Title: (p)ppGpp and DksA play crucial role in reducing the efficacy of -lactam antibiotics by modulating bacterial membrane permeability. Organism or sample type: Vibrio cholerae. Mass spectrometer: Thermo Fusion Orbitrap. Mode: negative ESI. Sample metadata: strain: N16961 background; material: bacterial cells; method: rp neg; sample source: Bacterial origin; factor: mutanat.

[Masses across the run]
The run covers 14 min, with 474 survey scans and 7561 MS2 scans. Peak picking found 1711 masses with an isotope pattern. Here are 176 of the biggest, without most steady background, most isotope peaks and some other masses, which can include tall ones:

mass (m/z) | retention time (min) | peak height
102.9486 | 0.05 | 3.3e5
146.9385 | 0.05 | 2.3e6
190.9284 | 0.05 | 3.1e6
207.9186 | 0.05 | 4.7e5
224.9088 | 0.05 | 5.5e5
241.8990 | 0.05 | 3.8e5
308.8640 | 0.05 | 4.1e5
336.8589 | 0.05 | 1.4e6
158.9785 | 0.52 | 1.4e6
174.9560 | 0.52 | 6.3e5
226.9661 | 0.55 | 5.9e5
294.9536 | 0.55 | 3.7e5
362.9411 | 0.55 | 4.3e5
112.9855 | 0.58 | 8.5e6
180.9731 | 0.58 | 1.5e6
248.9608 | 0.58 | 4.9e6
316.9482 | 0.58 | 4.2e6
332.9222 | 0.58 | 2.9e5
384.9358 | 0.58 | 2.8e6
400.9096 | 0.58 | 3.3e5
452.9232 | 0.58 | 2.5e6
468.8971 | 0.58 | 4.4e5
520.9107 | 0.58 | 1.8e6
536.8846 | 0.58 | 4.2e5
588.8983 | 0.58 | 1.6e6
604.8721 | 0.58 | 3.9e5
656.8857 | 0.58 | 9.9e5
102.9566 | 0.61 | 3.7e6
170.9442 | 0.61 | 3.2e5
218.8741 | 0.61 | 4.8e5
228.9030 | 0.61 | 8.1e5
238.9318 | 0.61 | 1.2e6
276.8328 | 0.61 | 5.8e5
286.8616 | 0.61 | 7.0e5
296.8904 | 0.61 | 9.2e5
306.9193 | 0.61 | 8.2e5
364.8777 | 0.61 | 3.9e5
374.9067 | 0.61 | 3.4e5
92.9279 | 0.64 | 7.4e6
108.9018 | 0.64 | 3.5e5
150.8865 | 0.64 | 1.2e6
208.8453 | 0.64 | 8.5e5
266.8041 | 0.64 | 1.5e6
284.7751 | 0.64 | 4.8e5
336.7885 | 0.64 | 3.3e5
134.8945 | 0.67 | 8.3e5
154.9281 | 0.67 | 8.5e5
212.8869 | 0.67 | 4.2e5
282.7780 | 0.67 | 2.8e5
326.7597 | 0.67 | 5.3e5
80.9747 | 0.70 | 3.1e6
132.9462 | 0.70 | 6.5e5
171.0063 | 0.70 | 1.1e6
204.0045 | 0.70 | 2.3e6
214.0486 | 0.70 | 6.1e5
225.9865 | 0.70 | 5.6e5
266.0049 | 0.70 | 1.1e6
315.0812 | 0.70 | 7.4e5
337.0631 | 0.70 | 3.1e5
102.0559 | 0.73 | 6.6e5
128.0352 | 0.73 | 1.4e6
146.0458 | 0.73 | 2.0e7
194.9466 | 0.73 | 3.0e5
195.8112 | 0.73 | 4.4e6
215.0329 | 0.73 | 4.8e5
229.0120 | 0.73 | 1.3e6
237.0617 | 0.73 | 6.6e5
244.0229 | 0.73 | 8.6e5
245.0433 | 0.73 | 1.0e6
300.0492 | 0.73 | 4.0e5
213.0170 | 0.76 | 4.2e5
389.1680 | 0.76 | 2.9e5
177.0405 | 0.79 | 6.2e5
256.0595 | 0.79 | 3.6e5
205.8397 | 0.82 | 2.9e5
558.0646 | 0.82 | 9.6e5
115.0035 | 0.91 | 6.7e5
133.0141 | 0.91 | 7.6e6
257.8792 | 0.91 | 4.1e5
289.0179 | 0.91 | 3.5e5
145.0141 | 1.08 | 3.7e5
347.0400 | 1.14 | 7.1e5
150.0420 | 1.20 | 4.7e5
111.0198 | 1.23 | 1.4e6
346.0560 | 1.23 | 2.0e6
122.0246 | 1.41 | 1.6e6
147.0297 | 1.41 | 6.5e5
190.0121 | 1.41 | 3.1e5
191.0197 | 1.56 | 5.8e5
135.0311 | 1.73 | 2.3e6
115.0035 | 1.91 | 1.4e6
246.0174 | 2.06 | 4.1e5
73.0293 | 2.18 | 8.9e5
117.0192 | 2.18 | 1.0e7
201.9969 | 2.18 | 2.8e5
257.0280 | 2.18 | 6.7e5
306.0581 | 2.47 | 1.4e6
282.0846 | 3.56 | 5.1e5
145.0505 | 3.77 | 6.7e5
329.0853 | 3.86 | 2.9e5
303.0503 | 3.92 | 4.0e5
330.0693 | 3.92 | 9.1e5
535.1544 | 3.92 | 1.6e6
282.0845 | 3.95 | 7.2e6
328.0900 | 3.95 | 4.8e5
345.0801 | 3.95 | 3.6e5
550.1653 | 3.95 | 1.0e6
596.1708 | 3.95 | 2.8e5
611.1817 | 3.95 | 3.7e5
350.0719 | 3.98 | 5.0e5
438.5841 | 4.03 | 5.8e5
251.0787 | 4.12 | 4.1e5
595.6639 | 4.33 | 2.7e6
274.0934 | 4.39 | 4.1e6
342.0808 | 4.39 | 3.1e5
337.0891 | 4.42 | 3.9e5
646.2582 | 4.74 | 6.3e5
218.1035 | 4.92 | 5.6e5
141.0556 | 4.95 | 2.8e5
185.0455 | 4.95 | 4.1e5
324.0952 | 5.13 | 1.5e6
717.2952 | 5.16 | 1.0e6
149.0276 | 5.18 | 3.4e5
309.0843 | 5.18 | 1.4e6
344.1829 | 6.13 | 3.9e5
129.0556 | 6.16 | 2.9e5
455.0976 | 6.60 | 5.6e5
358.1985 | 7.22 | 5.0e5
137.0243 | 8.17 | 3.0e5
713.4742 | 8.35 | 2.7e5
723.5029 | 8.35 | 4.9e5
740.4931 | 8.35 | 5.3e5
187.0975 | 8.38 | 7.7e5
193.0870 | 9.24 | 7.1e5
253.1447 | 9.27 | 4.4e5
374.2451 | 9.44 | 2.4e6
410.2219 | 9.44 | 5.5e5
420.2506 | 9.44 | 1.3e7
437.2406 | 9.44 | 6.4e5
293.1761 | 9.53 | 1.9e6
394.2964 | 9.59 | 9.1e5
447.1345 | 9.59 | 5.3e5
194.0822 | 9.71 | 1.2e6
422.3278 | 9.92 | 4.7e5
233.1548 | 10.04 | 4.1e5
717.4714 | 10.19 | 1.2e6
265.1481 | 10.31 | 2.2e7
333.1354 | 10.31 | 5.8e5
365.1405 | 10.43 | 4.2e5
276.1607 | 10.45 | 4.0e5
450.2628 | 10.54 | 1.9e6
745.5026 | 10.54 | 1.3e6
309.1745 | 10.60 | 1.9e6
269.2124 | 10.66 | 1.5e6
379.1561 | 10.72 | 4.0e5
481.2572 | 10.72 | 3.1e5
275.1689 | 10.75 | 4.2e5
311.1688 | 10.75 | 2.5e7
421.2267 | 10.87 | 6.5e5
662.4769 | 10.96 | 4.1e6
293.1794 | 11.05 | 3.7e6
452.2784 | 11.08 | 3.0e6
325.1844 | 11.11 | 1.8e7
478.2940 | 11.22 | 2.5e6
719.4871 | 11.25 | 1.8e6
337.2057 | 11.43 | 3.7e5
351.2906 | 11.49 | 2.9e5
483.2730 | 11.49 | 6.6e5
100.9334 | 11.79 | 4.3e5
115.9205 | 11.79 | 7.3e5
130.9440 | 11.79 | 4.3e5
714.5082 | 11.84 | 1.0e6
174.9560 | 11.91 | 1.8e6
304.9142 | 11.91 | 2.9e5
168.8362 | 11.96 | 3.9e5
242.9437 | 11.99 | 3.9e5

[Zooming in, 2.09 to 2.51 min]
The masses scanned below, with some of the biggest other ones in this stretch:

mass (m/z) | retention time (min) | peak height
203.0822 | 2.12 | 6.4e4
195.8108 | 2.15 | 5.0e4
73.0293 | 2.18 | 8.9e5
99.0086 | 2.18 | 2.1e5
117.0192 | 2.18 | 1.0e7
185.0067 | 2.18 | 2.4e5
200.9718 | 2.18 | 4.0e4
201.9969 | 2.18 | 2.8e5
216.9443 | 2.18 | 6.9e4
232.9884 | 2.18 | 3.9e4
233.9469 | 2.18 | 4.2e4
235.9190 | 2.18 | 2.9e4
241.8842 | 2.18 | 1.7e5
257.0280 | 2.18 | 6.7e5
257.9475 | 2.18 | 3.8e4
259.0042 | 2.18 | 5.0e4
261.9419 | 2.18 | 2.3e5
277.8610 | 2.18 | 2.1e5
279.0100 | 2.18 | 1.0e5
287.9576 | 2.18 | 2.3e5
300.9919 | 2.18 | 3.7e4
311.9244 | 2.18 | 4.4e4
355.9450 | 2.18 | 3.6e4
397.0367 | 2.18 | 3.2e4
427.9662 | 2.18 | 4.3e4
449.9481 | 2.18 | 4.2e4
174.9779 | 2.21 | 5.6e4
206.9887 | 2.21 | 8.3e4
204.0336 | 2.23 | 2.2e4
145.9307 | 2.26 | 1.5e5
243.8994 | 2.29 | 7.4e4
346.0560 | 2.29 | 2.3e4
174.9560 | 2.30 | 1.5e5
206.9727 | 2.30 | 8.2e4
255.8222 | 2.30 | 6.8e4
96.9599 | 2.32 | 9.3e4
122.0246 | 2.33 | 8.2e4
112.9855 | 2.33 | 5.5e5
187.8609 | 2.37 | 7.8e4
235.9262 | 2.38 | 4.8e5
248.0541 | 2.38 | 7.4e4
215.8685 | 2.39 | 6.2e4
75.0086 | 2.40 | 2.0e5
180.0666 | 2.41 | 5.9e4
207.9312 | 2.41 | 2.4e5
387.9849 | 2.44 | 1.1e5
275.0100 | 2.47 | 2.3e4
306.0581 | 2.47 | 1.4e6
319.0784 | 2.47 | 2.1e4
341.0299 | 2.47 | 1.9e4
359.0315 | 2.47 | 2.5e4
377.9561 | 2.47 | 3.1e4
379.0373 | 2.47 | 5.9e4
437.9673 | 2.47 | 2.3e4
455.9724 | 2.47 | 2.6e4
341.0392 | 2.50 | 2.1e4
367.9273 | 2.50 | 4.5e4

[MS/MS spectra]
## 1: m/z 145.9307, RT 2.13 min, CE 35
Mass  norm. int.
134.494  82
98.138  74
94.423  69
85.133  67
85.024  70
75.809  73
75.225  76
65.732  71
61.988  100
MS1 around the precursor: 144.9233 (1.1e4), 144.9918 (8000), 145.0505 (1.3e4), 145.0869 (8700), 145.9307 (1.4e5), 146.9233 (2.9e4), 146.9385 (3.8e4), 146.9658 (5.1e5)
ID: Likely inorganic or metal-containing ion. This scan alone may not settle the call.

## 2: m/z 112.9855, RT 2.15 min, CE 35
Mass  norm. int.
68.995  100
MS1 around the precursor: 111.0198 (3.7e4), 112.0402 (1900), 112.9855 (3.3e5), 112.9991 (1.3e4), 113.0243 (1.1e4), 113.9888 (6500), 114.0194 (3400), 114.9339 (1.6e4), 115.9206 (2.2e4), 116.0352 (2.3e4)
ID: [M-H]- of C2HF3O2, probably Trifluoroacetic acid, O=C(O)C(F)(F)F. This scan alone may not settle the call.
Peak assignments: 68.995 CF3-
Candidates for C2HF3O2 [M-H]-, with the chance of each: Trifluoroacetic acid, O=C(O)C(F)(F)F: 76%; none of these: 24%

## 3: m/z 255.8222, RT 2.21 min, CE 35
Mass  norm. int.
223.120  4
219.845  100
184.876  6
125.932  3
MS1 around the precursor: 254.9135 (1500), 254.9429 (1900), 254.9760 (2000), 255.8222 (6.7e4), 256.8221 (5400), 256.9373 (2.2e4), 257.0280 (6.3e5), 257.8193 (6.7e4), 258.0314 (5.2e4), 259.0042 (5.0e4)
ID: Likely inorganic or metal-containing ion.

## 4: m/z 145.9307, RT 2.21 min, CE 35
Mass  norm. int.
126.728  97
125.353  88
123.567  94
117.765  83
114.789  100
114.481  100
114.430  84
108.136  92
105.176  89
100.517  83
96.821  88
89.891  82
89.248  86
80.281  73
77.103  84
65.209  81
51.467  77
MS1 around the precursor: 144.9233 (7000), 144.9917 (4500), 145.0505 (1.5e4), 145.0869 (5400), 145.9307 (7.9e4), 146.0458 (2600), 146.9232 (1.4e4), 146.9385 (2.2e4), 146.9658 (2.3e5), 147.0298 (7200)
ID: Likely inorganic or metal-containing ion. This scan alone may not settle the call.

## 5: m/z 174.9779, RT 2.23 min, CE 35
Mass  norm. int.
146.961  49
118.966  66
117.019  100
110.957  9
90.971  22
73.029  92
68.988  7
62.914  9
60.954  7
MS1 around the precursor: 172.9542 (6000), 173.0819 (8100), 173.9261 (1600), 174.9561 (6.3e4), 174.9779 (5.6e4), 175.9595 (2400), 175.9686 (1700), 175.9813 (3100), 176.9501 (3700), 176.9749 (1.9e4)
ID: Formula: undetermined. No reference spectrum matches. The spectrum may be mixed.

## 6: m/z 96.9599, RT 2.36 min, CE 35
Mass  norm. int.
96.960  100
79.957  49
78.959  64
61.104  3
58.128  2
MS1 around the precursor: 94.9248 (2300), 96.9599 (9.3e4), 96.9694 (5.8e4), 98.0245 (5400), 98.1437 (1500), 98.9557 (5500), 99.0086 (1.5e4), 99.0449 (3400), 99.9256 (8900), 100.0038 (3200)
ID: Likely inorganic or metal-containing ion. This scan alone may not settle the call.

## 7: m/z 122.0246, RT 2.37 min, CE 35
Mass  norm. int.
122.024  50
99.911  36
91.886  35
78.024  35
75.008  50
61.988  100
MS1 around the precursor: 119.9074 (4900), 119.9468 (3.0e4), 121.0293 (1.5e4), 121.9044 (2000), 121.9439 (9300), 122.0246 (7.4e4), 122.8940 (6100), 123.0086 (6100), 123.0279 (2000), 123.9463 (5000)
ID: Likely inorganic or metal-containing ion.

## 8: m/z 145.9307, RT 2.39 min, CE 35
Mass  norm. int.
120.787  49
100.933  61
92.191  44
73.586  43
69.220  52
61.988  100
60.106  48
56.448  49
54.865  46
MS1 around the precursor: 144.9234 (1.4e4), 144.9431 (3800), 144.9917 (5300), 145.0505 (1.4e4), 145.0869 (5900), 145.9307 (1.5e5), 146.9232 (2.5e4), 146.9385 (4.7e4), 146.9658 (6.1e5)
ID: Likely inorganic or metal-containing ion. This scan alone may not settle the call.

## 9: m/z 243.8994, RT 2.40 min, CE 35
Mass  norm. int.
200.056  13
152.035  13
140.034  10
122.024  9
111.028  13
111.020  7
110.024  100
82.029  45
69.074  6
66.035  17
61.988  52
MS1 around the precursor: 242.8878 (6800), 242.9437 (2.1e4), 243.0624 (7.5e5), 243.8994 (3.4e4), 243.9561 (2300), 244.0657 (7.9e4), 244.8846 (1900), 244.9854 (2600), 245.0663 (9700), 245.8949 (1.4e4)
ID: Likely inorganic or metal-containing ion. This scan alone may not settle the call. The spectrum may be mixed.

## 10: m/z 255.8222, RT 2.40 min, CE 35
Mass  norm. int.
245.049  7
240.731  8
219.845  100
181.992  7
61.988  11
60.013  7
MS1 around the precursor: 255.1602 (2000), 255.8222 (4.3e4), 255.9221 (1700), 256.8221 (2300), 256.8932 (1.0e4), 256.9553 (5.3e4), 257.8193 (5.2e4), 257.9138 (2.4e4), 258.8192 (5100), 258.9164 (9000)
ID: Likely inorganic or metal-containing ion. This scan alone may not settle the call.

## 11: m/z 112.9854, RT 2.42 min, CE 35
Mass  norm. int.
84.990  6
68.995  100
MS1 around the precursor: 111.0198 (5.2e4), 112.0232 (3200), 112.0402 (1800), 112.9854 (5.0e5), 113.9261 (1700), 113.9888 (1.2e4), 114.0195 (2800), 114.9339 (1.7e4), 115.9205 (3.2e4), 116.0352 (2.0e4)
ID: [M-H]- of C2HF3O2, probably Trifluoroacetic acid, O=C(O)C(F)(F)F. Likely class: Carboxylic acids and derivatives.
Peak assignments: 68.995 CF3-; 84.990 CF3O-
Candidates for C2HF3O2 [M-H]-, with the chance of each: Trifluoroacetic acid, O=C(O)C(F)(F)F: 77%; none of these: 23%

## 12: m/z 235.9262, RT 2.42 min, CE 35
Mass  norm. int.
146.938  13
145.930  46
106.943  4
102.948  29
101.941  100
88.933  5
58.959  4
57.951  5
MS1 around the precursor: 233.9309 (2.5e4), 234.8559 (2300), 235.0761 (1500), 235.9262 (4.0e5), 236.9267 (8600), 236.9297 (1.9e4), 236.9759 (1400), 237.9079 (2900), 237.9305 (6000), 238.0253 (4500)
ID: Likely inorganic or metal-containing ion.

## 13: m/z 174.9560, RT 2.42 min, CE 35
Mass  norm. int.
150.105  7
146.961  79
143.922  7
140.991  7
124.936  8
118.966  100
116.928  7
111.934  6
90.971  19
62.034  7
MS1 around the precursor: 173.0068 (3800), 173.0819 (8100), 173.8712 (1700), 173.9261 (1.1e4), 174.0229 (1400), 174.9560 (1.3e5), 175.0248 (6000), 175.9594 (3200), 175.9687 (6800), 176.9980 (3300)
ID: Reads as calcium adduct ion (CaC3H3O6-).

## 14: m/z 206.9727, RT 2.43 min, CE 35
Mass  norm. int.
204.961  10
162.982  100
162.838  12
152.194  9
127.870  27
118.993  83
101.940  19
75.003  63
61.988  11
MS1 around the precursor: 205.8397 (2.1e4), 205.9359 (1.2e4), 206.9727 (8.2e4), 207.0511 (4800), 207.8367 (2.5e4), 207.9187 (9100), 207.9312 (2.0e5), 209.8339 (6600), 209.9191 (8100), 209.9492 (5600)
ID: Likely inorganic or metal-containing ion. This scan alone may not settle the call.

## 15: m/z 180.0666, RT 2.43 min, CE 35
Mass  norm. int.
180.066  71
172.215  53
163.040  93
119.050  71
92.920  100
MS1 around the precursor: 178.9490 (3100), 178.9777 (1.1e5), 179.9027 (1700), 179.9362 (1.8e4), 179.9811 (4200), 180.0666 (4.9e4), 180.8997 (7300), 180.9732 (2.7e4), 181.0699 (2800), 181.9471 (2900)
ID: Composition C9H10NO3-; not identified further. Likely class: Carboxylic acids and derivatives.
Peak assignments: 119.050 C8H7O-; 163.040 C9H7O3-; 180.066 C9H10NO3- (precursor)

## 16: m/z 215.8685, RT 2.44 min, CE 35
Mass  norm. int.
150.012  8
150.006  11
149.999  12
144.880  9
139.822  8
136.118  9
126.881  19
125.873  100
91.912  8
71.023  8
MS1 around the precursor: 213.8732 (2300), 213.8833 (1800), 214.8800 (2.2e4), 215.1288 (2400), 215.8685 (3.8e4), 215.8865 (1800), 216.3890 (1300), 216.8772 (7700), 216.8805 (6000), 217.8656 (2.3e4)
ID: Likely inorganic or metal-containing ion.

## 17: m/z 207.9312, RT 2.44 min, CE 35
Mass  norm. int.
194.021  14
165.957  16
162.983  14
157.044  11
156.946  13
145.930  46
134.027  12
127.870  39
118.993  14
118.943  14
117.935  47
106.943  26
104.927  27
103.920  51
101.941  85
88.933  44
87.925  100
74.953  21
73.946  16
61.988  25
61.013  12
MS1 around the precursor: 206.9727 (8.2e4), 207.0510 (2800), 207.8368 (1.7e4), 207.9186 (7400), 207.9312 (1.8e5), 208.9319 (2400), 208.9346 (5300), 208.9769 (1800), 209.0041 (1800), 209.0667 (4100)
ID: Likely inorganic or metal-containing ion.

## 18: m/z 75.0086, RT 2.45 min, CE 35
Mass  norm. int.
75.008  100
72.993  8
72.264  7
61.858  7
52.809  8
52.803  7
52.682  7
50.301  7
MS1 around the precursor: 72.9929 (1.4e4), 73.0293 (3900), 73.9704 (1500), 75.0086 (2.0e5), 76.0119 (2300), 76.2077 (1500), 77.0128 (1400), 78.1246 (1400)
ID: Composition C2H3O3-; not identified further. This scan alone may not settle the call.

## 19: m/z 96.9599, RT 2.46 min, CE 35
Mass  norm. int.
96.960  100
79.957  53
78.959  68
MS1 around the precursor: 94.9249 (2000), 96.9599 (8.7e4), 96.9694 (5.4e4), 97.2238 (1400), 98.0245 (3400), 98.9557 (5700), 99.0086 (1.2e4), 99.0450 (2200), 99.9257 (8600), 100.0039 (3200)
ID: Likely inorganic or metal-containing ion. This scan alone may not settle the call.

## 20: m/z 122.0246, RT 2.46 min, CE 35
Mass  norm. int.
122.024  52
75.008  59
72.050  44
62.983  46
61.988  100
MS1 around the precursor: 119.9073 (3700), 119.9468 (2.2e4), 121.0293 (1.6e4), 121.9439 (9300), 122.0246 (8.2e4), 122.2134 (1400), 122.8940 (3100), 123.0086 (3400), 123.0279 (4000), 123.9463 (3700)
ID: Tentative composition C6H4NO2-. This scan alone may not settle the call. Some main peaks are unassigned, so the spectrum may be mixed.

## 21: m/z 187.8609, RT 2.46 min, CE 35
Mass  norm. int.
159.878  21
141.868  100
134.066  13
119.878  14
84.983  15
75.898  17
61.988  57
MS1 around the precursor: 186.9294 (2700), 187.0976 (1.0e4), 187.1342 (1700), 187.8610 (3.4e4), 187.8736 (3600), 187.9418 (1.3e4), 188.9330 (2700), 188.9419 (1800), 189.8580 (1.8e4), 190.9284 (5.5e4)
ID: Likely inorganic or metal-containing ion. This scan alone may not settle the call.

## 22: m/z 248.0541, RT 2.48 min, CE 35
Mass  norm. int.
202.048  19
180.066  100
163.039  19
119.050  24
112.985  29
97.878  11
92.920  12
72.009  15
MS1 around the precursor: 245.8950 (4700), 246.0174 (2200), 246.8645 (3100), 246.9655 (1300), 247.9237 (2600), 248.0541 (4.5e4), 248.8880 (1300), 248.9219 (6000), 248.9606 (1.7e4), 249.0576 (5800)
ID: Composition C10H11NNaO5-; not identified further. Likely class: Carboxylic acids and derivatives. This ion alone may not settle the call.
Peak assignments: 72.009 C2H2NO2-; 112.985 C2H2NaO4-; 119.050 C8H7O-; 163.039 C9H7O3-; 180.066 C9H10NO3-; 202.048 C9H9NNaO3-

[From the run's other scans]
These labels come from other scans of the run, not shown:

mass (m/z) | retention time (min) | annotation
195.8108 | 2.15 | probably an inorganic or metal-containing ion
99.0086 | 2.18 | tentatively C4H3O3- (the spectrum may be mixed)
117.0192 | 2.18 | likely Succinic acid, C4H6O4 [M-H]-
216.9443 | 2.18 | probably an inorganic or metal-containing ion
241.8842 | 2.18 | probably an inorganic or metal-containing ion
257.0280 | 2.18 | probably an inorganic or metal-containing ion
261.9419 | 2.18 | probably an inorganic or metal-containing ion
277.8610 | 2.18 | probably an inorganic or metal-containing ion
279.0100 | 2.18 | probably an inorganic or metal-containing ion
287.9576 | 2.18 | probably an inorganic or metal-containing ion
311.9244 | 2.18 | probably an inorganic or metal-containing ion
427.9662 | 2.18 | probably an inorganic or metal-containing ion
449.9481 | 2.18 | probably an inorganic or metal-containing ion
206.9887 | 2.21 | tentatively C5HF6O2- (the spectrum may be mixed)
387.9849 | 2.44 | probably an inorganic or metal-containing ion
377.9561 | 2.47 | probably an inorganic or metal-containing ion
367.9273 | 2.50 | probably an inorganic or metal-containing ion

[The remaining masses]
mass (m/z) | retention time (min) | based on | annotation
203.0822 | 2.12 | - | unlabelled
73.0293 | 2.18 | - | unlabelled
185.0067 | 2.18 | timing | probably [M-H+HCOONa]- of the molecule that gives 117.0192 (likely Succinic acid)
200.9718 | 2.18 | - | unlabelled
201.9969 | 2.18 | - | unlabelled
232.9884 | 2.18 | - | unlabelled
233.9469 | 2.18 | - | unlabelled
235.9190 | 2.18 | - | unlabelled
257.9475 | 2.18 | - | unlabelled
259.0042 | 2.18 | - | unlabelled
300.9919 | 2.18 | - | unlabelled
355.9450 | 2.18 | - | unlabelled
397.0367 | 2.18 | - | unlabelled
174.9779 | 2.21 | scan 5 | unlabelled
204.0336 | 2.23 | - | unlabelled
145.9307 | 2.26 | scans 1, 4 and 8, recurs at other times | probably an inorganic or metal-containing ion (perhaps background, or a peak's tail)
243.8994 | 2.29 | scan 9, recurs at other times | probably an inorganic or metal-containing ion (perhaps background, or a peak's tail)
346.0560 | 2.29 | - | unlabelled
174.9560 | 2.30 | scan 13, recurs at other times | probably a calcium adduct ion (perhaps background, or a peak's tail)
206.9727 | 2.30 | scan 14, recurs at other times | probably an inorganic or metal-containing ion (perhaps background, or a peak's tail)
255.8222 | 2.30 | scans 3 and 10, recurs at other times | probably an inorganic or metal-containing ion (perhaps background, or a peak's tail)
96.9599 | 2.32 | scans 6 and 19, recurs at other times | probably an inorganic or metal-containing ion (perhaps background, or a peak's tail)
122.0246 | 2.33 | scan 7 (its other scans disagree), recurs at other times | probably an inorganic or metal-containing ion (perhaps background, or a peak's tail)
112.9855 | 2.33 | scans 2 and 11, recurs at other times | likely Trifluoroacetic acid, C2HF3O2 [M-H]-, usually a lab contaminant (perhaps background, or a peak's tail)
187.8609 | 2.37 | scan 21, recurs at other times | probably an inorganic or metal-containing ion (perhaps background, or a peak's tail)
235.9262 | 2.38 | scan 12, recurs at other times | probably an inorganic or metal-containing ion (perhaps background, or a peak's tail)
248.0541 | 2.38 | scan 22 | probably C10H11NNaO5-
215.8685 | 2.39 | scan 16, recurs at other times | probably an inorganic or metal-containing ion (perhaps background, or a peak's tail)
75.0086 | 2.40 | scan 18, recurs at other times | probably C2H3O3- (perhaps background, or a peak's tail)
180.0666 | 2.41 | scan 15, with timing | C9H10NO3-, probably an in-source fragment of the molecule that gives 248.0541 (C10H11NNaO5-)
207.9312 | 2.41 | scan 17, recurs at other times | probably an inorganic or metal-containing ion (perhaps background, or a peak's tail)
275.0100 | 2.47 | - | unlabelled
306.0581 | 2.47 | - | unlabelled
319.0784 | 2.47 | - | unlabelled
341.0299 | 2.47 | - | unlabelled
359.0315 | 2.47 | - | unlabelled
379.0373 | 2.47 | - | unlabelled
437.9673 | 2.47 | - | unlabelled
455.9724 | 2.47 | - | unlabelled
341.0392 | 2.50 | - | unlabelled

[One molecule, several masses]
- At 2.18 min, 2 masses probably come from one molecule, likely Succinic acid (C4H6O4): 117.0192 [M-H]- and 185.0067 [M-H+HCOONa]-.